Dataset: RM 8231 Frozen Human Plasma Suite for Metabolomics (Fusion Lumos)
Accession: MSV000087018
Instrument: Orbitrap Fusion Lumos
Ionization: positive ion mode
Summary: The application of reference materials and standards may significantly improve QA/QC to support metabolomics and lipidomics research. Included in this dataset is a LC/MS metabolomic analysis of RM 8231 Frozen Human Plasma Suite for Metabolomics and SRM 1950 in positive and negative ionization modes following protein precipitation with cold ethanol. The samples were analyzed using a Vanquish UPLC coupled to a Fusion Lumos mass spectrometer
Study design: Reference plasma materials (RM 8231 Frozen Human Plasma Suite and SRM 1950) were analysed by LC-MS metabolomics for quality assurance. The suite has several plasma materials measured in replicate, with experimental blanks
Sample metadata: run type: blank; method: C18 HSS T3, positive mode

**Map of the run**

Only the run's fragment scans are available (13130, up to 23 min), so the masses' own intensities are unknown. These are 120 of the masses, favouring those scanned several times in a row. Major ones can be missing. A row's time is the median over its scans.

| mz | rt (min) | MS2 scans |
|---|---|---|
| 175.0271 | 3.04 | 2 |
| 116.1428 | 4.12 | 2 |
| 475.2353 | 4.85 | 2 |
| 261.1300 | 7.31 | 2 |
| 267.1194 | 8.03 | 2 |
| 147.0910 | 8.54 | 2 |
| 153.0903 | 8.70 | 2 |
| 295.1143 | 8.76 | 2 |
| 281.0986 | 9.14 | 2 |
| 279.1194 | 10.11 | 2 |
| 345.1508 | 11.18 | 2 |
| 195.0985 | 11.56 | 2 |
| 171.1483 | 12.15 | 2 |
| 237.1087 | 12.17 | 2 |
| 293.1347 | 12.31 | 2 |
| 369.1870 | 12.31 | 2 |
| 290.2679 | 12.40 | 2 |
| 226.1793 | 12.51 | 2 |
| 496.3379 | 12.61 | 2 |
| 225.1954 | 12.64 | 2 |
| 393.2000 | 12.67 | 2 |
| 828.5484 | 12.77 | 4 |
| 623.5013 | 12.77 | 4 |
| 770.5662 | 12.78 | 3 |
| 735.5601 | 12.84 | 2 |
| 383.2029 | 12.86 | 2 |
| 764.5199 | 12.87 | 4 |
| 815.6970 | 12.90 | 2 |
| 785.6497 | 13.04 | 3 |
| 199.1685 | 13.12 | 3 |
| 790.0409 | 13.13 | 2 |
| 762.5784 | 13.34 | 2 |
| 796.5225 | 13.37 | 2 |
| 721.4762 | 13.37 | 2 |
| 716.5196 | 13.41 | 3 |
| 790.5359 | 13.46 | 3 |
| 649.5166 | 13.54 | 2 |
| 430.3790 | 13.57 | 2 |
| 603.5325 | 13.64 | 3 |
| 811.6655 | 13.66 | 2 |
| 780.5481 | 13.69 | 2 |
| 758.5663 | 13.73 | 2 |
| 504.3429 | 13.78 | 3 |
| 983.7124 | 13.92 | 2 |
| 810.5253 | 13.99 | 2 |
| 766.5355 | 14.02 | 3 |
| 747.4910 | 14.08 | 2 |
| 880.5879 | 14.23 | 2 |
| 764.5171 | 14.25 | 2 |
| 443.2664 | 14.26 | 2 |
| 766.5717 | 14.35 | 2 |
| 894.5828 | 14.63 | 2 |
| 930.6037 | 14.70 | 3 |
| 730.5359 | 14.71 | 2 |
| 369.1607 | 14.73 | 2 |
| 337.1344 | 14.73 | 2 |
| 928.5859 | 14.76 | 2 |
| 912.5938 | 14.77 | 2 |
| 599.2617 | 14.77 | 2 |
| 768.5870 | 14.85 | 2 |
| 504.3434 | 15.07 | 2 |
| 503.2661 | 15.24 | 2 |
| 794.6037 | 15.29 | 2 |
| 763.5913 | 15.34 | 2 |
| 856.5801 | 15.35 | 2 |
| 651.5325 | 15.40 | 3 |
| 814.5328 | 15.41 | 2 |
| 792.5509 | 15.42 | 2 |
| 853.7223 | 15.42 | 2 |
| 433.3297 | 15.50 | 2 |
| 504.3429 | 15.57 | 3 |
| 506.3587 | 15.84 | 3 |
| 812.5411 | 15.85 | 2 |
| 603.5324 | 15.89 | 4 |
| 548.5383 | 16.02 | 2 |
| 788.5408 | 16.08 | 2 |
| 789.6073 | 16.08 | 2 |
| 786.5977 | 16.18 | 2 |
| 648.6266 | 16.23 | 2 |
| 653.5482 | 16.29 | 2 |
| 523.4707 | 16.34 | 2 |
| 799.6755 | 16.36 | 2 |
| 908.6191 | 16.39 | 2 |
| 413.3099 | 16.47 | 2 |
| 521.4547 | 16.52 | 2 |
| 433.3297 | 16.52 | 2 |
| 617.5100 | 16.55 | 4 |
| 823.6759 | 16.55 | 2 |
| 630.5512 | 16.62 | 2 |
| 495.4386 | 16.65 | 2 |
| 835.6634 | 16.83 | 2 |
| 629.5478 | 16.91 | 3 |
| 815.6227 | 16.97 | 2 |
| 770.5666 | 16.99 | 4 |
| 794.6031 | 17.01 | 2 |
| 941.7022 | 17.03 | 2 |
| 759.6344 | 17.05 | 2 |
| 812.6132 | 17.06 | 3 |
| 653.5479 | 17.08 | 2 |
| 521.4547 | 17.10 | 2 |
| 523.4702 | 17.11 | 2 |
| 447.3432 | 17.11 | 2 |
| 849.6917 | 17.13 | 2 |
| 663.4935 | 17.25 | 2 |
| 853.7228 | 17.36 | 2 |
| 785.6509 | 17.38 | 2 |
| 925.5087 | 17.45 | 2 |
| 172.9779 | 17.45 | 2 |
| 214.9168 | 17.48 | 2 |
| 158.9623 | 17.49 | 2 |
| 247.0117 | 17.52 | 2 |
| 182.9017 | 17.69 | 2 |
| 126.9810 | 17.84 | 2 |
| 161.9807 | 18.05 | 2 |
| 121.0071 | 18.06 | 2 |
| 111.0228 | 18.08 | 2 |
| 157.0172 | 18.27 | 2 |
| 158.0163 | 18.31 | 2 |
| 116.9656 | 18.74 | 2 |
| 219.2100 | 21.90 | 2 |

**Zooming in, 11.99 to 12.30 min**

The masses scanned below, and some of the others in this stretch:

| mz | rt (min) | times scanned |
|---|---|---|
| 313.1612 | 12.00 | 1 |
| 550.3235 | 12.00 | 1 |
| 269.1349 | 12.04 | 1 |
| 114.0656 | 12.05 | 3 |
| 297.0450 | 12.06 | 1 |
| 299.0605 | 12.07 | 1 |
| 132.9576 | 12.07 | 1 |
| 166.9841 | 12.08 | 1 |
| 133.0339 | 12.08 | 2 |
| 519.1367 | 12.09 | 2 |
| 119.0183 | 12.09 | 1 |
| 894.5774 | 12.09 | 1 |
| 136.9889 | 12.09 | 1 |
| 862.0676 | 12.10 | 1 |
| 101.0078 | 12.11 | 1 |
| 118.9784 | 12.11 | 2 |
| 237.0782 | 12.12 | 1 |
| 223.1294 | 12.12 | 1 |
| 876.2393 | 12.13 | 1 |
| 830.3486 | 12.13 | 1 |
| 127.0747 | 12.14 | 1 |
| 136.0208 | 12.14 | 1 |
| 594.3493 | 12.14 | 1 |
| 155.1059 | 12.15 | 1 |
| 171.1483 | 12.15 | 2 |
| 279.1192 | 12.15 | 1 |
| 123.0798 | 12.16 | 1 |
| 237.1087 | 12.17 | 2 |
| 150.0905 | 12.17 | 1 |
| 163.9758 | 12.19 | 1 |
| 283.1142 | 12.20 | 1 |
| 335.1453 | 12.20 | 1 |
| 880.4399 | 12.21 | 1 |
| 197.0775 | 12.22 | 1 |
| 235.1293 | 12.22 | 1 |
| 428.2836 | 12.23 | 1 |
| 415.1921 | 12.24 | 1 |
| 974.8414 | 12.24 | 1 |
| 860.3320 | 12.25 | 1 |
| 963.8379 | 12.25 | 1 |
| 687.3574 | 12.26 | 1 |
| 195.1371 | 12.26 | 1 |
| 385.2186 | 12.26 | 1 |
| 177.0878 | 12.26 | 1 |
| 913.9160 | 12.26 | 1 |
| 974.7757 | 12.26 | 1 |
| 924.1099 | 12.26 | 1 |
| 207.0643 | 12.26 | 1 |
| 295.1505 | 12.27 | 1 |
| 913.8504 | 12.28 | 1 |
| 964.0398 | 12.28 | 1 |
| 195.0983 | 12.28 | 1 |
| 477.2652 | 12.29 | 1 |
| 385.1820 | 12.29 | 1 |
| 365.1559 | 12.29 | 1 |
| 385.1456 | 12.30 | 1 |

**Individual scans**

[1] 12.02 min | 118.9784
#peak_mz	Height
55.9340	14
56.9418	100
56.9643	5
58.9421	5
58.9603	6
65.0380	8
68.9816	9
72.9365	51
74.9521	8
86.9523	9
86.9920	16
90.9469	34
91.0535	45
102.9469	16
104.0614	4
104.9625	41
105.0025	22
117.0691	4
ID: Reads as iron adduct ion (FeC2H7O2+).

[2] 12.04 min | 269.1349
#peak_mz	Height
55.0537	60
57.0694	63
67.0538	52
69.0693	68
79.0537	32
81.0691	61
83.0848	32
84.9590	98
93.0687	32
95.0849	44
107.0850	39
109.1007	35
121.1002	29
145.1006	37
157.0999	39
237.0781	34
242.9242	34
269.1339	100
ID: Tentative composition C12H22NaO5+. The call may need more than this one scan.
Fragment ions: 55.0537: C4H7+; 57.0694: C4H9+; 67.0538: C5H7+; 69.0693: C5H9+; 79.0537: C6H7+; 81.0691: C6H9+; 83.0848: C6H11+; 93.0687: C7H9+; 95.0849: C7H11+; 107.0850: C8H11+; 109.1007: C8H13+; 121.1002: C9H13+; 145.1006: C11H13+; 269.1339: C12H22NaO5+ (precursor)

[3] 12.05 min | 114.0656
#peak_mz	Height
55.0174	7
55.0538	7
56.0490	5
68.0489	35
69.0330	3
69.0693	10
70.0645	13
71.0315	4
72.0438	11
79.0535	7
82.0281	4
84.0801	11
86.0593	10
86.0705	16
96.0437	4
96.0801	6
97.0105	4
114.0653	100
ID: C4H8N3O+; most likely C4H7N3O as [M+H]+. No structure assigned.

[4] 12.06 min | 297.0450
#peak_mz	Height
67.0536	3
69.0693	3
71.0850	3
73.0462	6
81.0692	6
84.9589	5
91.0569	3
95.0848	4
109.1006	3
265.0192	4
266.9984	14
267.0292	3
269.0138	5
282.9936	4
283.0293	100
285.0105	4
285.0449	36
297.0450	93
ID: Small ions: 81.0692 C6H9+. Ranked ion formulas (unconfirmed): C10H17O6S2+ 0.35; C10H9N4O7+ 0.12. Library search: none.

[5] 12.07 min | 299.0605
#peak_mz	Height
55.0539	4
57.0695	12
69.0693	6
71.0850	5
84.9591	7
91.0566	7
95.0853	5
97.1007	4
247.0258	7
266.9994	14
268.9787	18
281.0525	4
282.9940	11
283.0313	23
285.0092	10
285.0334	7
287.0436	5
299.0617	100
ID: Small ions: 97.1007 C7H13+, 95.0853 C7H11+, 71.0850 C5H11+, 69.0693 C5H9+, 57.0695 C4H9+, 55.0539 C4H7+. No formula scored well. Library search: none.

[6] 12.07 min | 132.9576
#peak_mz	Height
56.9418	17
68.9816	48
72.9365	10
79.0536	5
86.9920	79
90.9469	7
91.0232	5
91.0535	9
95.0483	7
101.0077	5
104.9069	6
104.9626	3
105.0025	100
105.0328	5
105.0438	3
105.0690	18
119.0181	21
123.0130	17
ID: No formula scored well. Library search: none.

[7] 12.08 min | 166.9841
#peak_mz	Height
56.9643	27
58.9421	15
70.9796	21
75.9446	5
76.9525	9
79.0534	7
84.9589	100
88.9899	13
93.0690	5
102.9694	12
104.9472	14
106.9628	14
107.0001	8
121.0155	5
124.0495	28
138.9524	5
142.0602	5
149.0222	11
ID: Reads as inorganic or metal-containing ion.

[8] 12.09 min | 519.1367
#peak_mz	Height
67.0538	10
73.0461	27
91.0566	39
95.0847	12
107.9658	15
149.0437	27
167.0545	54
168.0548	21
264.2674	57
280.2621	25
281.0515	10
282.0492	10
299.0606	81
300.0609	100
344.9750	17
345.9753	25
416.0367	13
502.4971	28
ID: Small ions: 168.0548 C10H6N3+, 149.0437 C5H9O5+, 95.0847 C7H11+, 67.0538 C5H7+. No formula scored well. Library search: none.

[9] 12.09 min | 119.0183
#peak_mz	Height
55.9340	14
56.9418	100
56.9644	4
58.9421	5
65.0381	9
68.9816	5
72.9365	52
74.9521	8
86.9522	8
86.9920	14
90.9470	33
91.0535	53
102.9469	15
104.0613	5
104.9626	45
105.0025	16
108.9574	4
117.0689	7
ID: Reads as inorganic or metal-containing ion.

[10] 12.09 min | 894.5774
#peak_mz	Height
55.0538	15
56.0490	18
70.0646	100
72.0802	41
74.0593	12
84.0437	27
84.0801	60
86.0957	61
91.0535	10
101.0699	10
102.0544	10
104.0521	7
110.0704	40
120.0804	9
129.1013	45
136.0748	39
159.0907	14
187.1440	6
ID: Small ions: 159.0907 C10H11N2+, 136.0748 C8H10NO+, 129.1013 C6H13N2O+, 120.0804 C8H10N+, 110.0704 C5H8N3+, 102.0544 C4H8NO2+, 101.0699 C4H9N2O+, 91.0535 C7H7+, 86.0957 C5H12N+, 84.0801 C5H10N+, 84.0437 C4H6NO+, 74.0593 C3H8NO+, 72.0802 C4H10N+, 70.0646 C4H8N+, 56.0490 C3H6N+, 55.0538 C4H7+. No formula scored well. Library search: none.

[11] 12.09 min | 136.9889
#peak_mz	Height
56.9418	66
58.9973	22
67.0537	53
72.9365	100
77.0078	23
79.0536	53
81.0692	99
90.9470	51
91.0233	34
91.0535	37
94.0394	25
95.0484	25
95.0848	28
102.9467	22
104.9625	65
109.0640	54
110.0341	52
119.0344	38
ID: Reads as iron adduct ion (FeC2H9O3+). This scan alone may not settle the call.

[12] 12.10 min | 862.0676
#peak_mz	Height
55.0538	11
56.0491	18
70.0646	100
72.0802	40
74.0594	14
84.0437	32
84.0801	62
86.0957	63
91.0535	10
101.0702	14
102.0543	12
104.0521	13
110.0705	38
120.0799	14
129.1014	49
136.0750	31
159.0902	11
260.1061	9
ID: Small ions: 159.0902 C10H11N2+, 136.0750 C8H10NO+, 129.1014 C6H13N2O+, 120.0799 C8H10N+, 110.0705 C5H8N3+, 102.0543 C4H8NO2+, 101.0702 C4H9N2O+, 91.0535 C7H7+, 86.0957 C5H12N+, 84.0801 C5H10N+, 84.0437 C4H6NO+, 74.0594 C3H8NO+, 72.0802 C4H10N+, 70.0646 C4H8N+, 56.0491 C3H6N+, 55.0538 C4H7+. No formula scored well. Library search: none.

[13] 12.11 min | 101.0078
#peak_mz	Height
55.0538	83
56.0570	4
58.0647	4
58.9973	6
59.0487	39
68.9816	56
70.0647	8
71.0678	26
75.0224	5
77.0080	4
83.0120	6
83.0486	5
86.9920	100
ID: Reads as magnesium adduct ion (MgC2H5O3+).

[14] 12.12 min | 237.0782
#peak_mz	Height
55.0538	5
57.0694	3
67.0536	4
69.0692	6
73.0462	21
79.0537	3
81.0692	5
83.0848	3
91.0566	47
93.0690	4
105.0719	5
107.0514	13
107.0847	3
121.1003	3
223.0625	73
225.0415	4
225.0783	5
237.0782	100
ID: Reads as siloxane background ion.

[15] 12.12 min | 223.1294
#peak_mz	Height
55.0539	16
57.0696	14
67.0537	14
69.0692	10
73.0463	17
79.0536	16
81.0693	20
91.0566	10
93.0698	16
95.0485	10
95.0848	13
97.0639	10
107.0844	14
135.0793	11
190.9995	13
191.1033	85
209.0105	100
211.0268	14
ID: Neutral losses: CH4O to 191.1033. Small ions: 97.0639 C6H9O+, 95.0848 C7H11+, 81.0693 C6H9+, 69.0692 C5H9+, 67.0537 C5H7+, 57.0696 C4H9+, 55.0539 C4H7+. No formula scored well. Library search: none.

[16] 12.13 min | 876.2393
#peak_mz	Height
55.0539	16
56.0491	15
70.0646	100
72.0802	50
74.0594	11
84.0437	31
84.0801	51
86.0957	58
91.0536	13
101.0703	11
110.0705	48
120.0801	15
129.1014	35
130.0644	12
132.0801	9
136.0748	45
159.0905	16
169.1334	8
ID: Small ions: 159.0905 C10H11N2+, 136.0748 C8H10NO+, 132.0801 C9H10N+, 130.0644 C9H8N+, 129.1014 C6H13N2O+, 120.0801 C8H10N+, 110.0705 C5H8N3+, 101.0703 C4H9N2O+, 91.0536 C7H7+, 86.0957 C5H12N+, 84.0801 C5H10N+, 84.0437 C4H6NO+, 74.0594 C3H8NO+, 72.0802 C4H10N+, 70.0646 C4H8N+, 56.0491 C3H6N+, 55.0539 C4H7+. No formula scored well. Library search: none.

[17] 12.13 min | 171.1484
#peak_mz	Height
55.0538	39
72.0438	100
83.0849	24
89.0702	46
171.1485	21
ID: C9H19N2O+; most likely C9H18N2O as [M+H]+. No structure assigned.
Possible structures for C9H18N2O [M+H]+ (probability): 3-Cyclohexyl-1,1-dimethylurea, CN(C)C(=O)NC1CCCCC1, p=28%; none of these, p=72%
Fragment ions: 55.0538: C4H7+; 72.0438: C3H6NO+ (C6H13N lost); 83.0849: C6H11+ (C3H8N2O lost); 89.0702: C3H9N2O+ (C6H10 lost); 171.1485: C9H19N2O+ (precursor)

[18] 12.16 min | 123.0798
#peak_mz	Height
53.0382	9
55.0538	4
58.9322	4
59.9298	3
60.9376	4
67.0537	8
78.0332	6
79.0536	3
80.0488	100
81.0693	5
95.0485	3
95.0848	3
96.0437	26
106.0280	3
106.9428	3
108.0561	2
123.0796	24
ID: Tentative composition C8H11O+. This scan alone may not settle the call.

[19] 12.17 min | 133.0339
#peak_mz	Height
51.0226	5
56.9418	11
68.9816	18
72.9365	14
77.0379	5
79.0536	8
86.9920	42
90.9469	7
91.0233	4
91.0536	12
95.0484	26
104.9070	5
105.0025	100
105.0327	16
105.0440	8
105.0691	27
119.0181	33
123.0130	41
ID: Reads as magnesium adduct ion (MgC3H9O4+).

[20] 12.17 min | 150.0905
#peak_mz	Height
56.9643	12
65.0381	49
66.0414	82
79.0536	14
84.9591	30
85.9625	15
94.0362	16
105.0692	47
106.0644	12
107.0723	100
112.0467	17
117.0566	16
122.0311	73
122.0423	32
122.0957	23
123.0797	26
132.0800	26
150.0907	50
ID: C9H12NO+; most likely C9H11NO as [M+H]+. No structure assigned.
Possible structures for C9H11NO [M+H]+ (probability): N-(2,6-dimethylphenyl)formamide, Cc1cccc(C)c1NC=O, p=7%; N-(2,4-Dimethylphenyl)formamide, Cc1ccc(NC=O)c(C)c1, p=7%; none of these, p=86%
Fragment ions: 65.0381: C5H5+ (C4H7NO lost); 79.0536: C6H7+ (C3H5NO lost); 105.0692: C8H9+ (CH3NO lost); 106.0644: C7H8N+ (C2H4O lost); 107.0723: C7H9N+•; 117.0566: C8H7N+•; 122.0957: C8H12N+ (CO lost); 123.0797: C8H11O+ (HCN lost); 132.0800: C9H10N+ (H2O lost); 150.0907: C9H12NO+ (precursor)

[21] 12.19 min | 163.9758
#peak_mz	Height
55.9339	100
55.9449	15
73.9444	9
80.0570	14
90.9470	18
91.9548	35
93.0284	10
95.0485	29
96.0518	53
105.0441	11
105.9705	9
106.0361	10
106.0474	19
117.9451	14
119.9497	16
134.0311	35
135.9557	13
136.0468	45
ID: Reads as inorganic or metal-containing ion.

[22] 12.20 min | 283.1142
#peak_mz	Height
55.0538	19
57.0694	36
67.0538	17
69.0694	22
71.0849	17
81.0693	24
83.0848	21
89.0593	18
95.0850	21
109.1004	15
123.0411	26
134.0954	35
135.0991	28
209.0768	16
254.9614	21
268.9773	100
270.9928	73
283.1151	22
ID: Tentative composition C12H20NaO6+. This ion alone may not settle the call.
Fragment ions: 55.0538: C4H7+; 57.0694: C4H9+; 67.0538: C5H7+; 69.0694: C5H9+; 71.0849: C5H11+; 81.0693: C6H9+; 83.0848: C6H11+; 89.0593: C4H9O2+; 95.0850: C7H11+; 109.1004: C8H13+; 123.0411: C5H8NaO2+; 209.0768: C9H14NaO4+ (C3H6O2 lost); 283.1151: C12H20NaO6+ (precursor)

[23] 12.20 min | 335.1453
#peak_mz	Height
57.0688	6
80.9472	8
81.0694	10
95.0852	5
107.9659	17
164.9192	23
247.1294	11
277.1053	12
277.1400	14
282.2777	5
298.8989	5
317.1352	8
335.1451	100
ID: Tentative composition C16H24NaO6+.

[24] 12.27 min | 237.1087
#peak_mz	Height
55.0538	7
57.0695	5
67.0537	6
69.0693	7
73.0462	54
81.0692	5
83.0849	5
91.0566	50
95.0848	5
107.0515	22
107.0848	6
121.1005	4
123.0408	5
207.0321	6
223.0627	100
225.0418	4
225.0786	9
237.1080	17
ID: Reads as siloxane background ion.

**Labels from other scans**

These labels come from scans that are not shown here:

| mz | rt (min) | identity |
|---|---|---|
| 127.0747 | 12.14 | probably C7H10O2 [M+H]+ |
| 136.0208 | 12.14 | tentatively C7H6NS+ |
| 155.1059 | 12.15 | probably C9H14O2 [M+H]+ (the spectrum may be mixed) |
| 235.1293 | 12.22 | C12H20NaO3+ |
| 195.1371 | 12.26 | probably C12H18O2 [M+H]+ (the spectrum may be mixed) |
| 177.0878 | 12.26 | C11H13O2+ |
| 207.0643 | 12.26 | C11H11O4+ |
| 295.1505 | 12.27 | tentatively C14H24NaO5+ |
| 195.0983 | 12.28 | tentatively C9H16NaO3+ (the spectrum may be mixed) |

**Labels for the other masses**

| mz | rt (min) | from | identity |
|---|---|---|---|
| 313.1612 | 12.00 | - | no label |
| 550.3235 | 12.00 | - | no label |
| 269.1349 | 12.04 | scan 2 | tentatively C12H22NaO5+ |
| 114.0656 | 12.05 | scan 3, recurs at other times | probably C4H7N3O [M+H]+ (perhaps background, or a peak's tail) |
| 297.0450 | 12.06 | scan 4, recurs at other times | no label (perhaps background, or a peak's tail) |
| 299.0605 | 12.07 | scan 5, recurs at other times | no label (perhaps background, or a peak's tail) |
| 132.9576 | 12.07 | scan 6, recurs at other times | no label (perhaps background, or a peak's tail) |
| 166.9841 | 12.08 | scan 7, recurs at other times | probably an inorganic or metal-containing ion (perhaps background, or a peak's tail) |
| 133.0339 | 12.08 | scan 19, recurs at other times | probably a magnesium adduct ion (perhaps background, or a peak's tail) |
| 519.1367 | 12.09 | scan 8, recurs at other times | no label (perhaps background, or a peak's tail) |
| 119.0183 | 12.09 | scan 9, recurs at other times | probably an inorganic or metal-containing ion (perhaps background, or a peak's tail) |
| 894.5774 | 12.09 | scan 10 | no label |
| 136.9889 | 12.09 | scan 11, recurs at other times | probably an iron adduct ion (perhaps background, or a peak's tail) |
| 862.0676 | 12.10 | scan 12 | no label |
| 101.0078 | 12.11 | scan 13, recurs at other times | probably a magnesium adduct ion (perhaps background, or a peak's tail) |
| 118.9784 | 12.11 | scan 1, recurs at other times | probably an iron adduct ion (perhaps background, or a peak's tail) |
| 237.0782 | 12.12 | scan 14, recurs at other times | probably a siloxane background ion (perhaps background, or a peak's tail) |
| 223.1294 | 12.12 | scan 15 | no label |
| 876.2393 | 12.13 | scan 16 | no label |
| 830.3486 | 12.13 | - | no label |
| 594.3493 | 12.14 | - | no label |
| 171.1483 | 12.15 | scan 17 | probably C9H18N2O [M+H]+ |
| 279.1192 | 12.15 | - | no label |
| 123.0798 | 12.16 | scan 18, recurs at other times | tentatively C8H11O+ (perhaps background, or a peak's tail) |
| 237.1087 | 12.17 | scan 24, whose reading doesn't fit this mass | no label |
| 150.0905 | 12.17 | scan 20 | probably C9H11NO [M+H]+ |
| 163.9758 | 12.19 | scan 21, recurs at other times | probably an inorganic or metal-containing ion (perhaps background, or a peak's tail) |
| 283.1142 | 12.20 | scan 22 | tentatively C12H20NaO6+ |
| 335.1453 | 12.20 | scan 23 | tentatively C16H24NaO6+ |
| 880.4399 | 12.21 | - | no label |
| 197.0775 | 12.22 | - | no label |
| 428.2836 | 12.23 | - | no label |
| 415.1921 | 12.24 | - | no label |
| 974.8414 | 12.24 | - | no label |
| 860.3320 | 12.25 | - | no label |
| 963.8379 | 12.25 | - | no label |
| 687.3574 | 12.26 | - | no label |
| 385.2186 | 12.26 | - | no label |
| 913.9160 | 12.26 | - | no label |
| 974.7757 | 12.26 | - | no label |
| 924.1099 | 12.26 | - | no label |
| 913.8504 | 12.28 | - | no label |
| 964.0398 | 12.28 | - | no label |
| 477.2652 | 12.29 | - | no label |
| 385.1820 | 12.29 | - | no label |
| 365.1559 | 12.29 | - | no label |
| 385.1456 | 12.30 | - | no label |